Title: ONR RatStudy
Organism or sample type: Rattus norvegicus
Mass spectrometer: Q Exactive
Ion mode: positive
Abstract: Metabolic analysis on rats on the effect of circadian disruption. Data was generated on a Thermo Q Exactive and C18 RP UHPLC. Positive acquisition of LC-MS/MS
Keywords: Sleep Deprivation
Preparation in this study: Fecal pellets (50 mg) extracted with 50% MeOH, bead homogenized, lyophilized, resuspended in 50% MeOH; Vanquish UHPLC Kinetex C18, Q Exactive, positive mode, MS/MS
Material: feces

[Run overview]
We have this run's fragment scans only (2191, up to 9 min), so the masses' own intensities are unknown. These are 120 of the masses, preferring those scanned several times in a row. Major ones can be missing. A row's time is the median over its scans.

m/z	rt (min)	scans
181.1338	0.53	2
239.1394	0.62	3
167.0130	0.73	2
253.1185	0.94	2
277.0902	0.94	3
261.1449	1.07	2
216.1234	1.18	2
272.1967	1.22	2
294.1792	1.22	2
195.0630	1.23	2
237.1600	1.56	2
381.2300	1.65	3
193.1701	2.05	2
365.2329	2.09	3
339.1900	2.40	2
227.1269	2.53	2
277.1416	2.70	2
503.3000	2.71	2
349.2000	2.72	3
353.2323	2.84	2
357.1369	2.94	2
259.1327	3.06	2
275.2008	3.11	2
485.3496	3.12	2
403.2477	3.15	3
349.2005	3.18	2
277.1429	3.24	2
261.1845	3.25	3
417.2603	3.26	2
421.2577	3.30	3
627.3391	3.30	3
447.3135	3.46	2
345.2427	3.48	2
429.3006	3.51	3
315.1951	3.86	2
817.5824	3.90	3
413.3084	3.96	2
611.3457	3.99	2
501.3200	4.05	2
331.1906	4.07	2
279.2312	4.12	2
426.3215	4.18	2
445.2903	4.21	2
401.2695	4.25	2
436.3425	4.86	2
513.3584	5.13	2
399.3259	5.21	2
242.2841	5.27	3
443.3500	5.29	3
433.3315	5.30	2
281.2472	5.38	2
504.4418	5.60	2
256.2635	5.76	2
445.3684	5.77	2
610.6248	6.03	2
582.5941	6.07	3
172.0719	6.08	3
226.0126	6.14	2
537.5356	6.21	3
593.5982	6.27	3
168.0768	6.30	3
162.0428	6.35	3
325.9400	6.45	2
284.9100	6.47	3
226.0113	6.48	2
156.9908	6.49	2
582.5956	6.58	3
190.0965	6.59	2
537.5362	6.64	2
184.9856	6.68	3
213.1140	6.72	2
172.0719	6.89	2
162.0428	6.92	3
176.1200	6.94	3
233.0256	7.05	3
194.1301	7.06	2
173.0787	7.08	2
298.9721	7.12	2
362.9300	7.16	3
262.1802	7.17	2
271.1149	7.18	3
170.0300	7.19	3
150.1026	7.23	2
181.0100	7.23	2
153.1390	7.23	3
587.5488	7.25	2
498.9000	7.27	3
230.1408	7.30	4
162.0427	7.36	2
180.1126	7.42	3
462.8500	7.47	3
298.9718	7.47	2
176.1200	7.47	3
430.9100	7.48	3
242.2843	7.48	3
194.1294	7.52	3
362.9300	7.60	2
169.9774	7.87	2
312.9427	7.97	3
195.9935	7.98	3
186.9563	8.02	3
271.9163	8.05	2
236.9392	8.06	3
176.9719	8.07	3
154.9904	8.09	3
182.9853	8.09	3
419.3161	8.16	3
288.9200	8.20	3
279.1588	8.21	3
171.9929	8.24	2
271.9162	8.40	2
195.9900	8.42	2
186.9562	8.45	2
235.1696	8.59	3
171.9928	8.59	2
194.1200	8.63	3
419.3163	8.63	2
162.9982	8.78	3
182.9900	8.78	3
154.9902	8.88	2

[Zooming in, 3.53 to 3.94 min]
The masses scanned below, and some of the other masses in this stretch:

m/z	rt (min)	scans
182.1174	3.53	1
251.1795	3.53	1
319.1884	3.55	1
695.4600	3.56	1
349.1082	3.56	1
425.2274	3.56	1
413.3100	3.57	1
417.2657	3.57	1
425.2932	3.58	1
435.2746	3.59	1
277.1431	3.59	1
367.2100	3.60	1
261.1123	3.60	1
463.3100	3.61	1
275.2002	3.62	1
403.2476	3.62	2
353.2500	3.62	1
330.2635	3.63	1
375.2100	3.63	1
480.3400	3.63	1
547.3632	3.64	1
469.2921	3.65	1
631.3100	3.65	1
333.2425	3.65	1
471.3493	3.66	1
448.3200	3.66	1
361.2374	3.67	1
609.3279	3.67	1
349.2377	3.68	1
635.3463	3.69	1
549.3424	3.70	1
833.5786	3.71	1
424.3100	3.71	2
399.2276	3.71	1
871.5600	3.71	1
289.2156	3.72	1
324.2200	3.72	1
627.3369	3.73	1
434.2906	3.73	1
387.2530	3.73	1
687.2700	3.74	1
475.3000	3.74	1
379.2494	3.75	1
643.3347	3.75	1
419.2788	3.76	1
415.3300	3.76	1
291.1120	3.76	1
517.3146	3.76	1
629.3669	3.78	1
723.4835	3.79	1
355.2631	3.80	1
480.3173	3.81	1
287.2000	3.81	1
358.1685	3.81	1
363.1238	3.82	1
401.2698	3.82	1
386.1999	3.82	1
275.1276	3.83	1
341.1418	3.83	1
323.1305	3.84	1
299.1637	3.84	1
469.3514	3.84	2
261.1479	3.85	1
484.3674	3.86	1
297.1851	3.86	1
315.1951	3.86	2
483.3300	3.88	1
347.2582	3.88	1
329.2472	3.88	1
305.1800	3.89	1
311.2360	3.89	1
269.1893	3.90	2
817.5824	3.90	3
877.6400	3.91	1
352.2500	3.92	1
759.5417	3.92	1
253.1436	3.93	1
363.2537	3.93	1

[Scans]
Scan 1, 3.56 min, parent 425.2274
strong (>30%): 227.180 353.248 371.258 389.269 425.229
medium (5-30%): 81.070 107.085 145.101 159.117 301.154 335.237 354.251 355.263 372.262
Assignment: Tentatively Dehydrocholic acid, CC(CCC(=O)O)C1CCC2C3C(=O)CC4CC(=O)CCC4(C)C3CC(=O)C12C or a related isomer (C24H34O5, [M+Na]+).
Assigned peaks:
  81.070 = C6H9+
  107.085 = C8H11+
  145.101 = C11H13+
  159.117 = C12H15+
  227.180 = C17H23+
  425.229 = C24H34NaO5+ (precursor)
Chance of each structure for C24H34O5 [M+Na]+:
  Dehydrocholic acid, CC(CCC(=O)O)C1CCC2C3C(=O)CC4CC(=O)CCC4(C)C3CC(=O)C12C: 11%
  Telocinobufagin, CC12CCC(O)CC1(O)CCC1C2CCC2(C)C(c3ccc(=O)oc3)CCC12O: 8%
  Gamabufotalin, CC12CCC(O)CC1CCC1C2C(O)CC2(C)C(c3ccc(=O)oc3)CCC12O: 8%
  12alpha-hydroxybufalin, CC12CCC(O)CC1CCC1C2CC(O)C2(C)C(c3ccc(=O)oc3)CCC12O: 6%
  Bufogenin B, CC12CCC(O)CC1CCC1C2CCC2(C)C(c3ccc(=O)oc3)C(O)CC12O: 5%
  other: 62%

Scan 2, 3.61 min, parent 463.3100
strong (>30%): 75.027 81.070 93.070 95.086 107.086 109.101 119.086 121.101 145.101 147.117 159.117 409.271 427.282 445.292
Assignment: Low-mass fragments fit 159.117 C12H15+, 147.117 C11H15+, 145.101 C11H13+, 119.086 C9H11+, 109.101 C8H13+, 107.086 C8H11+, 95.086 C7H11+, 93.070 C7H9+, 81.070 C6H9+. No formula scored well. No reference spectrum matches.

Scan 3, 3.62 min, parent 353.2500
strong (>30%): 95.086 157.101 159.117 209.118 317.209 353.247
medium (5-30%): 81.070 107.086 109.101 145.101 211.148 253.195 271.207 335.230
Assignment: Tentative composition C24H33O2+. This scan alone may not settle the call.
Assigned peaks:
  81.070 = C6H9+
  95.086 = C7H11+
  107.086 = C8H11+
  109.101 = C8H13+
  145.101 = C11H13+
  157.101 = C12H13+
  159.117 = C12H15+
  211.148 = C16H19+
  253.195 = C19H25+
  271.207 = C19H27O+ loss of C5H6O
  353.247 = C24H33O2+ (precursor)

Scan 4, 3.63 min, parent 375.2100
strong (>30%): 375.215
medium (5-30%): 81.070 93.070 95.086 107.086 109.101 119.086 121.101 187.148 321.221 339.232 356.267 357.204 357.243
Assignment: Low-mass fragments fit 119.086 C9H11+, 109.101 C8H13+, 107.086 C8H11+, 95.086 C7H11+, 93.070 C7H9+, 81.070 C6H9+. No formula scored well. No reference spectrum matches.

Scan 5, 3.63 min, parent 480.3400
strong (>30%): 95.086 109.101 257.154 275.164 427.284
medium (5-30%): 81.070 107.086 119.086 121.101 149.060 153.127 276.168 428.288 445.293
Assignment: Low-mass fragments fit 119.086 C9H11+, 109.101 C8H13+, 107.086 C8H11+, 95.086 C7H11+, 81.070 C6H9+. No formula scored well. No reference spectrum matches.

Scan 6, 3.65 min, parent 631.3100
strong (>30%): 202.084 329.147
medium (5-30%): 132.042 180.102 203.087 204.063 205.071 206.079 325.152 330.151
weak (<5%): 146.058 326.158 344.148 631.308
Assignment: Tentative composition C33H44N4NaO7+.
Assigned peaks:
  132.042 = C6H7NNaO+
  146.058 = C7H9NNaO+
  180.102 = C10H14NO2+
  202.084 = C10H13NNaO2+
  204.063 = C9H11NNaO3+
  206.079 = C9H13NNaO3+
  631.308 = C33H44N4NaO7+ (precursor)
Chance of each structure for C33H44N4O7 [M+Na]+:
  CCC1=C(C)C(Cc2[nH]c(Cc3[nH]c(CC4NC(=O)C(C)=C4CCO)c(C)c3CCC(=O)O)c(CCC(=O)O)c2C)NC1=O: 25%
  other: 75%

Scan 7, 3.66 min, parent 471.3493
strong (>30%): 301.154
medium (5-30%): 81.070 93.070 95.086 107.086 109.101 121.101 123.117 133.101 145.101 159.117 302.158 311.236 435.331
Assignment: Low-mass fragments fit 159.117 C12H15+, 145.101 C11H13+, 133.101 C10H13+, 123.117 C9H15+, 109.101 C8H13+, 107.086 C8H11+, 95.086 C7H11+, 93.070 C7H9+, 81.070 C6H9+. No formula scored well. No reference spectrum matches.

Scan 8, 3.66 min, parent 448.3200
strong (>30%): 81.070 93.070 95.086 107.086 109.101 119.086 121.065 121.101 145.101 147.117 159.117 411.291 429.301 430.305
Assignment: Low-mass fragments fit 159.117 C12H15+, 147.117 C11H15+, 145.101 C11H13+, 119.086 C9H11+, 109.101 C8H13+, 107.086 C8H11+, 95.086 C7H11+, 93.070 C7H9+, 81.070 C6H9+. Tentative formulas, best first: C30H42NO2+, score 0.42. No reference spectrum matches. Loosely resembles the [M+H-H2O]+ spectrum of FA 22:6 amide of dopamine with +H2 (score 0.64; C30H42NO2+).

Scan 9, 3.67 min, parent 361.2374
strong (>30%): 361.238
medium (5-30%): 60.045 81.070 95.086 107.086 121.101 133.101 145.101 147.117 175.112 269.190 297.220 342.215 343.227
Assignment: Ion C22H33O4+, likely [M+H]+ of C22H32O4; structure open.
Assigned peaks:
  81.070 = C6H9+
  95.086 = C7H11+
  107.086 = C8H11+
  133.101 = C10H13+
  145.101 = C11H13+
  147.117 = C11H15+
  175.112 = C12H15O+
  269.190 = C19H25O+ loss of C3H8O3
  297.220 = C21H29O+ loss of CH2O2 + H2O
  343.227 = C22H31O3+ loss of H2O
  361.238 = C22H33O4+ (precursor)
Chance of each structure for C22H32O4 [M+H]+:
  9alpha-hydroxy-3-oxo-23,24-bisnorchol-4-en-22-oate, CC(C(=O)O)C1CCC2C3CCC4=CC(=O)CCC4(C)C3(O)CCC12C: 6%
  CC(C(=O)O)C1CCC2C3CCC4CC5CCC4(C)C3(O5)C(=O)CC12C: 4%
  CC(C(=O)O)C1CCC2C3=CC(=O)C4CC(O)CCC4(C)C3CCC21C (in silico): 3%
  other: 87%

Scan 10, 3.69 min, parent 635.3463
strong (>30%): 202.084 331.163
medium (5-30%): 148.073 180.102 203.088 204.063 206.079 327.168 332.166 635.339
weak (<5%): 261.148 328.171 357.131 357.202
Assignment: Tentative composition C33H48N4NaO7+. Another ion of the same compound would help confirm this.
Assigned peaks:
  148.073 = C7H11NNaO+
  180.102 = C10H14NO2+
  202.084 = C10H13NNaO2+
  204.063 = C9H11NNaO3+
  206.079 = C9H13NNaO3+
  635.339 = C33H48N4NaO7+ (precursor)

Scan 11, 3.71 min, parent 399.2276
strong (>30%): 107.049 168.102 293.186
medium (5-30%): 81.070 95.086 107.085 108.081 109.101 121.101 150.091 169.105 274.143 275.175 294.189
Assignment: Ion C23H31N2O4+, likely [M+H]+ of C23H30N2O4; structure open.
Assigned peaks:
  81.070 = C6H9+
  95.086 = C7H11+
  107.049 = C7H7O+
  107.085 = C8H11+
  108.081 = C7H10N+
  109.101 = C8H13+
  150.091 = C9H12NO+
  168.102 = C9H14NO2+
  274.143 = C16H20NO3+
  275.175 = C16H23N2O2+
  293.186 = C16H25N2O3+

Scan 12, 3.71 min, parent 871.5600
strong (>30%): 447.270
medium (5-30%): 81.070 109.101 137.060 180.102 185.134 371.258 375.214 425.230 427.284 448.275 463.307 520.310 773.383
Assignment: Tentative composition C48H80NaO12+. Another ion of the same compound would help confirm this.
Assigned peaks:
  81.070 = C6H9+
  109.101 = C8H13+
  137.060 = C8H9O2+
  375.214 = C20H32NaO5+
  425.230 = C24H34NaO5+
  463.307 = C27H43O6+

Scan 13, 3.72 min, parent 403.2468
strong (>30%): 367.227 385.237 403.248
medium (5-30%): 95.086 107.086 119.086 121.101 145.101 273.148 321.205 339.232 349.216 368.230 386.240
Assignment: Elutes with scan 1, and together they fit one molecule, C24H34O5, as [M+Na]+ there and [M+H]+ here. That would make the ion C24H35O5+.
Assigned peaks:
  95.086 = C7H11+
  107.086 = C8H11+
  119.086 = C9H11+
  145.101 = C11H13+
  273.148 = C17H21O3+
  321.205 = C19H29O4+ loss of C5H6O
  339.232 = C23H31O2+ loss of CH2O2 + H2O
  349.216 = C24H29O2+ loss of 3 H2O
  367.227 = C24H31O3+ loss of 2 H2O
  385.237 = C24H33O4+ loss of H2O
  403.248 = C24H35O5+ (precursor)

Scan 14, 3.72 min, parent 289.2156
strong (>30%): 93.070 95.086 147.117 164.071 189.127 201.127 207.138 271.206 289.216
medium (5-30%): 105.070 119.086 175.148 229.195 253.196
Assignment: Level 4: C19H29O2+.
Assigned peaks:
  93.070 = C7H9+
  95.086 = C7H11+
  105.070 = C8H9+
  119.086 = C9H11+
  147.117 = C11H15+
  175.148 = C13H19+
  189.127 = C13H17O+
  201.127 = C14H17O+ loss of C5H12O
  207.138 = C13H19O2+ loss of C6H10
  229.195 = C17H25+ loss of C2H4O2
  253.196 = C19H25+ loss of 2 H2O
  271.206 = C19H27O+ loss of H2O
  289.216 = C19H29O2+ (precursor)

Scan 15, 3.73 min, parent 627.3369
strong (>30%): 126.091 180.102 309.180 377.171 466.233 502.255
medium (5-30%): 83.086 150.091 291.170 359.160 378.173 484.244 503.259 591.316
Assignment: Ion C33H47N4O8+, likely [M+H]+ of C33H46N4O8; structure open.
Assigned peaks:
  83.086 = C6H11+
  126.091 = C7H12NO+
  150.091 = C9H12NO+
  180.102 = C10H14NO2+
  291.170 = C16H23N2O3+
  309.180 = C16H25N2O4+
  359.160 = C19H23N2O5+
  377.171 = C19H25N2O6+
  466.233 = C26H32N3O5+
  484.244 = C26H34N3O6+
  502.255 = C26H36N3O7+
  591.316 = C33H43N4O6+ loss of 2 H2O

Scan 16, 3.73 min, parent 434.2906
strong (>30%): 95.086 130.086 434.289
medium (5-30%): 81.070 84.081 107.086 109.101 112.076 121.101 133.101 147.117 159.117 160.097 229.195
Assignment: Composition C25H40NO5+; not identified further.
Assigned peaks:
  81.070 = C6H9+
  84.081 = C5H10N+
  95.086 = C7H11+
  107.086 = C8H11+
  109.101 = C8H13+
  112.076 = C6H10NO+
  130.086 = C6H12NO2+
  133.101 = C10H13+
  147.117 = C11H15+
  159.117 = C12H15+
  160.097 = C7H14NO3+
  229.195 = C17H25+
  434.289 = C25H40NO5+ (precursor)

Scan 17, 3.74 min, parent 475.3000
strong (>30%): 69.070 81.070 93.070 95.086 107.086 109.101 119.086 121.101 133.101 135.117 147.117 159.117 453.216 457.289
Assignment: Mass differences fit H2O to 457.289. Low-mass fragments fit 159.117 C12H15+, 147.117 C11H15+, 135.117 C10H15+, 133.101 C10H13+, 119.086 C9H11+, 109.101 C8H13+, 107.086 C8H11+, 95.086 C7H11+, 93.070 C7H9+, 81.070 C6H9+, 69.070 C5H9+. Tentative formulas, best first: C28H44O4P+, score 0.43; C27H43N2O3S+, score 0.35. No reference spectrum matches.

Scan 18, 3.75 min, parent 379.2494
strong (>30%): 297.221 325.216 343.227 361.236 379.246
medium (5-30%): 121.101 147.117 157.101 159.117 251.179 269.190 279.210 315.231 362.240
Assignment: Ion C22H35O5+, likely [M+H]+ of C22H34O5; structure open. Likely class: Steroids and steroid derivatives.
Assigned peaks:
  147.117 = C11H15+
  157.101 = C12H13+
  159.117 = C12H15+
  251.179 = C19H23+
  269.190 = C19H25O+
  279.210 = C21H27+
  297.221 = C21H29O+
  315.231 = C21H31O2+ loss of CH2O2 + H2O
  325.216 = C22H29O2+ loss of 3 H2O
  343.227 = C22H31O3+ loss of 2 H2O
  361.236 = C22H33O4+ loss of H2O
  379.246 = C22H35O5+ (precursor)

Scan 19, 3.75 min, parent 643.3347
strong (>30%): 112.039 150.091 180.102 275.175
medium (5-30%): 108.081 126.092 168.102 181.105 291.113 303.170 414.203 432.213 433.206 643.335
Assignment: Low-mass fragments fit 112.039 C5H6NO2+, 108.081 C7H10N+. No formula scored well. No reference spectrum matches.

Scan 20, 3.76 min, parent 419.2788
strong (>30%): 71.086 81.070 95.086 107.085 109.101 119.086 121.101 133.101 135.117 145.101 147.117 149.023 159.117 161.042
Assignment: Ion C25H39O5+, likely [M+H]+ of C25H38O5; structure open.
Assigned peaks:
  71.086 = C5H11+
  81.070 = C6H9+
  95.086 = C7H11+
  107.085 = C8H11+
  109.101 = C8H13+
  119.086 = C9H11+
  133.101 = C10H13+
  135.117 = C10H15+
  145.101 = C11H13+
  147.117 = C11H15+
  149.023 = C8H5O3+
  159.117 = C12H15+

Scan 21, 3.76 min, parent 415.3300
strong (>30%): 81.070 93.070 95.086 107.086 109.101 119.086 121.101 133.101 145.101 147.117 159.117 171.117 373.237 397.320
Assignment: Mass differences fit H2O to 397.320. Low-mass fragments fit 171.117 C13H15+, 159.117 C12H15+, 147.117 C11H15+, 145.101 C11H13+, 133.101 C10H13+, 119.086 C9H11+, 109.101 C8H13+, 107.086 C8H11+, 95.086 C7H11+, 93.070 C7H9+, 81.070 C6H9+. No formula scored well. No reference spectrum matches.

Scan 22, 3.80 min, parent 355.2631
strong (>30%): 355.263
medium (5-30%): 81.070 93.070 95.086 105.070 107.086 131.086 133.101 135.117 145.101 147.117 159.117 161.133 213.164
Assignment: Composition C24H35O2+; not identified further.
Assigned peaks:
  81.070 = C6H9+
  93.070 = C7H9+
  95.086 = C7H11+
  105.070 = C8H9+
  107.086 = C8H11+
  131.086 = C10H11+
  133.101 = C10H13+
  135.117 = C10H15+
  145.101 = C11H13+
  147.117 = C11H15+
  159.117 = C12H15+
  161.133 = C12H17+
  213.164 = C16H21+
  355.263 = C24H35O2+ (precursor)

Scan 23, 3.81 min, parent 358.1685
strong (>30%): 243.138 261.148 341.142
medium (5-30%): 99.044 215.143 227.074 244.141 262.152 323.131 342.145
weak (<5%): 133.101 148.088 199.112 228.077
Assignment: Ion C17H28NO5S+, likely [M+NH4]+ of C17H24O5S; structure open.
Assigned peaks:
  99.044 = C5H7O2+
  199.112 = C14H15O+
  215.143 = C15H19O+
  227.074 = C11H15O3S+
  243.138 = C16H19O2+
  261.148 = C16H21O3+
  323.131 = C17H23O4S+ loss of H2O + NH3
  341.142 = C17H25O5S+ loss of NH3

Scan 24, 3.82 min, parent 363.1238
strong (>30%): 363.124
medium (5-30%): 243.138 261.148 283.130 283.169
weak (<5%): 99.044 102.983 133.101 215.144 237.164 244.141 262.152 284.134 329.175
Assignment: Comes out with scan 23, and together they fit one molecule, C17H24O5S, as [M+NH4]+ there and [M+Na]+ here. So this ion is probably C17H24NaO5S+.
Assigned peaks:
  99.044 = C5H7O2+
  102.983 = CH4NaO2S+
  133.101 = C10H13+
  215.144 = C15H19O+
  261.148 = C16H21O3+
  283.130 = C16H20NaO3+ loss of CH4O2S
  283.169 = C17H24NaO2+ loss of SO3
  363.124 = C17H24NaO5S+ (precursor)

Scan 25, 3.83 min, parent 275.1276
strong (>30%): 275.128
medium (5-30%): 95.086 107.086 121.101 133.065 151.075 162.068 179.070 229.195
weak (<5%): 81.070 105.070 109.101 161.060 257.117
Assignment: Composition C16H19O4+; not identified further.
Assigned peaks:
  81.070 = C6H9+
  95.086 = C7H11+
  105.070 = C8H9+
  107.086 = C8H11+
  109.101 = C8H13+
  133.065 = C9H9O+
  151.075 = C9H11O2+
  161.060 = C10H9O2+
  162.068 = C10H10O2+•
  179.070 = C10H11O3+ loss of C6H8O
  257.117 = C16H17O3+ loss of H2O
  275.128 = C16H19O4+ (precursor)

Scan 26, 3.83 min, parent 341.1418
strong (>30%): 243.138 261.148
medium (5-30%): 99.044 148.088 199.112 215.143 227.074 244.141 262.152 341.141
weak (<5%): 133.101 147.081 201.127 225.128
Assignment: Appears at about the same time as scan 23, and together they fit one molecule, C17H24O5S, as [M+NH4]+ there and [M+H]+ here. So this ion is probably C17H25O5S+.
Assigned peaks:
  99.044 = C5H7O2+
  133.101 = C10H13+
  147.081 = C10H11O+
  199.112 = C14H15O+
  215.143 = C15H19O+
  227.074 = C11H15O3S+
  243.138 = C16H19O2+
  261.148 = C16H21O3+ loss of CH4O2S
  341.141 = C17H25O5S+ (precursor)

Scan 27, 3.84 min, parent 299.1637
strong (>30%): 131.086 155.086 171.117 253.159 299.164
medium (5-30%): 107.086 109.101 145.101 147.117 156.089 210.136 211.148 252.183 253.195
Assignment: Composition C19H23O3+; not identified further.
Assigned peaks:
  107.086 = C8H11+
  109.101 = C8H13+
  131.086 = C10H11+
  145.101 = C11H13+
  147.117 = C11H15+
  155.086 = C12H11+
  171.117 = C13H15+
  211.148 = C16H19+ loss of C3H4O3
  253.159 = C18H21O+ loss of CH2O2
  299.164 = C19H23O3+ (precursor)
Chance of each structure for C19H22O3 [M+H]+:
  CC(=O)c1ccc2c(c1)C1C(=O)OCC3(C)CCCC2(C)C13: 7%
  CC(C)c1ccc2c(c1)C(=O)CC1C3(C)CCCC21OC3=O: 4%
  other: 89%

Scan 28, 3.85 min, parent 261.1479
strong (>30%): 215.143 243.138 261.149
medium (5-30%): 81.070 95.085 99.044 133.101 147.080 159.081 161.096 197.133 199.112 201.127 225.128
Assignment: Composition C16H21O3+; not identified further.
Assigned peaks:
  81.070 = C6H9+
  95.085 = C7H11+
  99.044 = C5H7O2+
  133.101 = C10H13+
  147.080 = C10H11O+
  159.081 = C11H11O+
  161.096 = C11H13O+
  197.133 = C15H17+ loss of CH2O2 + H2O
  199.112 = C14H15O+ loss of C2H6O2
  201.127 = C14H17O+ loss of C2H4O2
  215.143 = C15H19O+ loss of CH2O2
  225.128 = C16H17O+ loss of 2 H2O
  243.138 = C16H19O2+ loss of H2O
  261.149 = C16H21O3+ (precursor)

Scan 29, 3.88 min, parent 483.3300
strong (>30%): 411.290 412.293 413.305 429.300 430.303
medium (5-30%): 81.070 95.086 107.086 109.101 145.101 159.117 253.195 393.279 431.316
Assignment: Ion C27H47O7+, likely [M+H]+ of C27H46O7; structure open.
Assigned peaks:
  81.070 = C6H9+
  95.086 = C7H11+
  107.086 = C8H11+
  109.101 = C8H13+
  145.101 = C11H13+
  159.117 = C12H15+
  253.195 = C19H25+
  393.279 = C27H37O2+
  411.290 = C27H39O3+
  429.300 = C27H41O4+ loss of 3 H2O

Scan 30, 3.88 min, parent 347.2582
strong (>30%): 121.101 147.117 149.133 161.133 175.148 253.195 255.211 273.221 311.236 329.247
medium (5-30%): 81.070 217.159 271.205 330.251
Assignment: Composition C22H35O3+; not identified further.
Assigned peaks:
  81.070 = C6H9+
  147.117 = C11H15+
  149.133 = C11H17+
  161.133 = C12H17+
  175.148 = C13H19+
  217.159 = C15H21O+
  253.195 = C19H25+
  255.211 = C19H27+ loss of C3H8O3
  271.205 = C19H27O+ loss of C3H8O2
  273.221 = C19H29O+ loss of C3H6O2
  311.236 = C22H31O+ loss of 2 H2O
  329.247 = C22H33O2+ loss of H2O
Chance of each structure:
  CC1C(=O)OC2CC3C4CCC5CC(O)CCC5(C)C4CCC3(C)C21 as [M+H]+: 13%
  Dinordeoxycholic acid, CC(C(=O)O)C1CCC2C3CCC4CC(O)CCC4(C)C3CC(O)C12C as [M+H-H2O]+: 6%
  Bis-nor-chenodeoxycholic-acid, CC(C(=O)O)C1CCC2C3C(O)CC4CC(O)CCC4(C)C3CCC12C as [M+H-H2O]+: 4%
  other: 77%

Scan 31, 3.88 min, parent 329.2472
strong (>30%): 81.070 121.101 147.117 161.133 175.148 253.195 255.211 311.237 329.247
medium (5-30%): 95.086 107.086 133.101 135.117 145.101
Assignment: Composition C22H33O2+; not identified further.
Assigned peaks:
  81.070 = C6H9+
  95.086 = C7H11+
  107.086 = C8H11+
  133.101 = C10H13+
  135.117 = C10H15+
  145.101 = C11H13+
  147.117 = C11H15+
  161.133 = C12H17+
  175.148 = C13H19+
  253.195 = C19H25+ loss of C3H8O2
  255.211 = C19H27+ loss of C3H6O2
  311.237 = C22H31O+ loss of H2O
  329.247 = C22H33O2+ (precursor)

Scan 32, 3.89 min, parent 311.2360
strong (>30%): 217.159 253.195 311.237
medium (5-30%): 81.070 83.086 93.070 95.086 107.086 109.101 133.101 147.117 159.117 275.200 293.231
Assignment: Composition C22H31O+; not identified further.
Assigned peaks:
  81.070 = C6H9+
  83.086 = C6H11+
  93.070 = C7H9+
  95.086 = C7H11+
  107.086 = C8H11+
  109.101 = C8H13+
  133.101 = C10H13+
  147.117 = C11H15+
  159.117 = C12H15+
  217.159 = C15H21O+ loss of C7H10
  253.195 = C19H25+ loss of C3H6O
  311.237 = C22H31O+ (precursor)
Chance of each structure for C22H32O2 [M+H-H2O]+:
  CC(C=O)C1CCC2C3=CC=C4CC(O)CCC4(C)C3CCC21C: 29%
  CC#CC1(O)CCC2C3CCC4CC(=O)CCC4(C)C3CCC21C: 3%
  other: 68%

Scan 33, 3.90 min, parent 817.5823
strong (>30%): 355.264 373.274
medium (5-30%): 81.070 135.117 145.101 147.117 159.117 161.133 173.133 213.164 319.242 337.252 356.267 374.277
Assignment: Composition C48H81O10+; not identified further.
Assigned peaks:
  81.070 = C6H9+
  135.117 = C10H15+
  145.101 = C11H13+
  147.117 = C11H15+
  159.117 = C12H15+
  161.133 = C12H17+
  173.133 = C13H17+
  213.164 = C16H21+
  319.242 = C24H31+
  337.252 = C24H33O+
  355.264 = C24H35O2+
  373.274 = C24H37O3+

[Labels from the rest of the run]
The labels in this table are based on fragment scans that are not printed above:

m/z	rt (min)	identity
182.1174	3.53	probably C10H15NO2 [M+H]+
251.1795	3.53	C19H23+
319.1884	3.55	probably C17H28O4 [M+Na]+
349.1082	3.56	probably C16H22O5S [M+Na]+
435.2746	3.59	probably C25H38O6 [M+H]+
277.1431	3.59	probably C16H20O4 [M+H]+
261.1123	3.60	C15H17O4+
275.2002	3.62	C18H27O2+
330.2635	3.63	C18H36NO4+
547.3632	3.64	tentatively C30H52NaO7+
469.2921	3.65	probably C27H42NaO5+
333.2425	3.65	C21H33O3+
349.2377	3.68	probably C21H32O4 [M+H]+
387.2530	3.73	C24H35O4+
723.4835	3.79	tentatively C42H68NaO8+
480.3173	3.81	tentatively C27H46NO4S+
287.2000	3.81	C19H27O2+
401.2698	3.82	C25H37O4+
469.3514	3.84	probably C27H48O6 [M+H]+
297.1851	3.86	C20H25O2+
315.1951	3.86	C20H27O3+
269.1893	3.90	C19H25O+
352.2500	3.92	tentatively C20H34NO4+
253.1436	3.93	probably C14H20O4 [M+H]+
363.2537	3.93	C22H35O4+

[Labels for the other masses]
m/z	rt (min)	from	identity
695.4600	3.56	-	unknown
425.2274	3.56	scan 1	tentatively Dehydrocholic acid or an isomer, C24H34O5 [M+Na]+
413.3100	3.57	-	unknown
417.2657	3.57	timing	probably [M+H-H2O]+ of the molecule that gives 435.2746 (C25H38O6)
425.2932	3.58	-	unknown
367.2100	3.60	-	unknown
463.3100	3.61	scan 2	unknown
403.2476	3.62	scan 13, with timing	probably [M+H]+ of the molecule that gives 425.2274 (tentatively Dehydrocholic acid or an isomer)
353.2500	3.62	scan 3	tentatively C24H33O2+
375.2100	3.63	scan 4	unknown
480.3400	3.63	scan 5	unknown
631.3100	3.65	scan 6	tentatively C33H44N4NaO7+
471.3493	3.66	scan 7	unknown
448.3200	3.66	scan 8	unknown
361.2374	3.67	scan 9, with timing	probably [M+H-H2O]+ of the molecule that gives 379.2494 (C22H34O5)
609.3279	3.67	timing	probably [M+H-H2O]+ of the molecule that gives 627.3369 (C33H46N4O8)
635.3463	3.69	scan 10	tentatively C33H48N4NaO7+
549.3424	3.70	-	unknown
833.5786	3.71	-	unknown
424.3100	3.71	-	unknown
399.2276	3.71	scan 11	probably C23H30N2O4 [M+H]+
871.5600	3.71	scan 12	tentatively C48H80NaO12+
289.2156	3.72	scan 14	C19H29O2+
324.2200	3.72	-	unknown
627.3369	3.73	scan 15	probably C33H46N4O8 [M+H]+
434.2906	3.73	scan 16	C25H40NO5+
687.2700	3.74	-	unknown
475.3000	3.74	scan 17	unknown
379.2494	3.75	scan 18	probably C22H34O5 [M+H]+
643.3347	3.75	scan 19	unknown
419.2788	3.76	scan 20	probably C25H38O5 [M+H]+
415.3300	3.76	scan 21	unknown
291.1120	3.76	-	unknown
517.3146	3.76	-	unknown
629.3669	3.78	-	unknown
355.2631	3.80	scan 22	C24H35O2+
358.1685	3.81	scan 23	probably C17H24O5S [M+NH4]+
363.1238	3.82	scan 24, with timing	probably [M+Na]+ of the molecule that gives 358.1685 (C17H24O5S)
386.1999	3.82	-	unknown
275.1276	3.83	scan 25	C16H19O4+
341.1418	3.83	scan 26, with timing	probably [M+H]+ of the molecule that gives 358.1685 (C17H24O5S)
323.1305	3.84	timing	probably [M+H-H2O]+ of the molecule that gives 358.1685 (C17H24O5S)
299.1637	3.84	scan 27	C19H23O3+
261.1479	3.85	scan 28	C16H21O3+
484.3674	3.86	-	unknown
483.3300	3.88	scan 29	probably C27H46O7 [M+H]+
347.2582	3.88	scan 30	C22H35O3+
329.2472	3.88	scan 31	C22H33O2+
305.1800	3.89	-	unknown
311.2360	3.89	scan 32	C22H31O+
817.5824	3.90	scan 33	C48H81O10+
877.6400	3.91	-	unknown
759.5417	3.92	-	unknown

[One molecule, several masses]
- At 3.56 min, 2 masses probably come from one molecule, tentatively Dehydrocholic acid or an isomer (C24H34O5): 425.2274 [M+Na]+ and 403.2476 [M+H]+.
- At 3.59 min, 2 masses probably come from one molecule, C25H38O6: 435.2746 [M+H]+ and 417.2657 [M+H-H2O]+.
- At 3.73 min, 2 masses probably come from one molecule, C33H46N4O8: 627.3369 [M+H]+ and 609.3279 [M+H-H2O]+.
- At 3.75 min, 2 masses probably come from one molecule, C22H34O5: 379.2494 [M+H]+ and 361.2374 [M+H-H2O]+.
- At 3.81 min, 4 masses probably come from one molecule, C17H24O5S: 358.1685 [M+NH4]+, 341.1418 [M+H]+, 363.1238 [M+Na]+ and 323.1305 [M+H-H2O]+.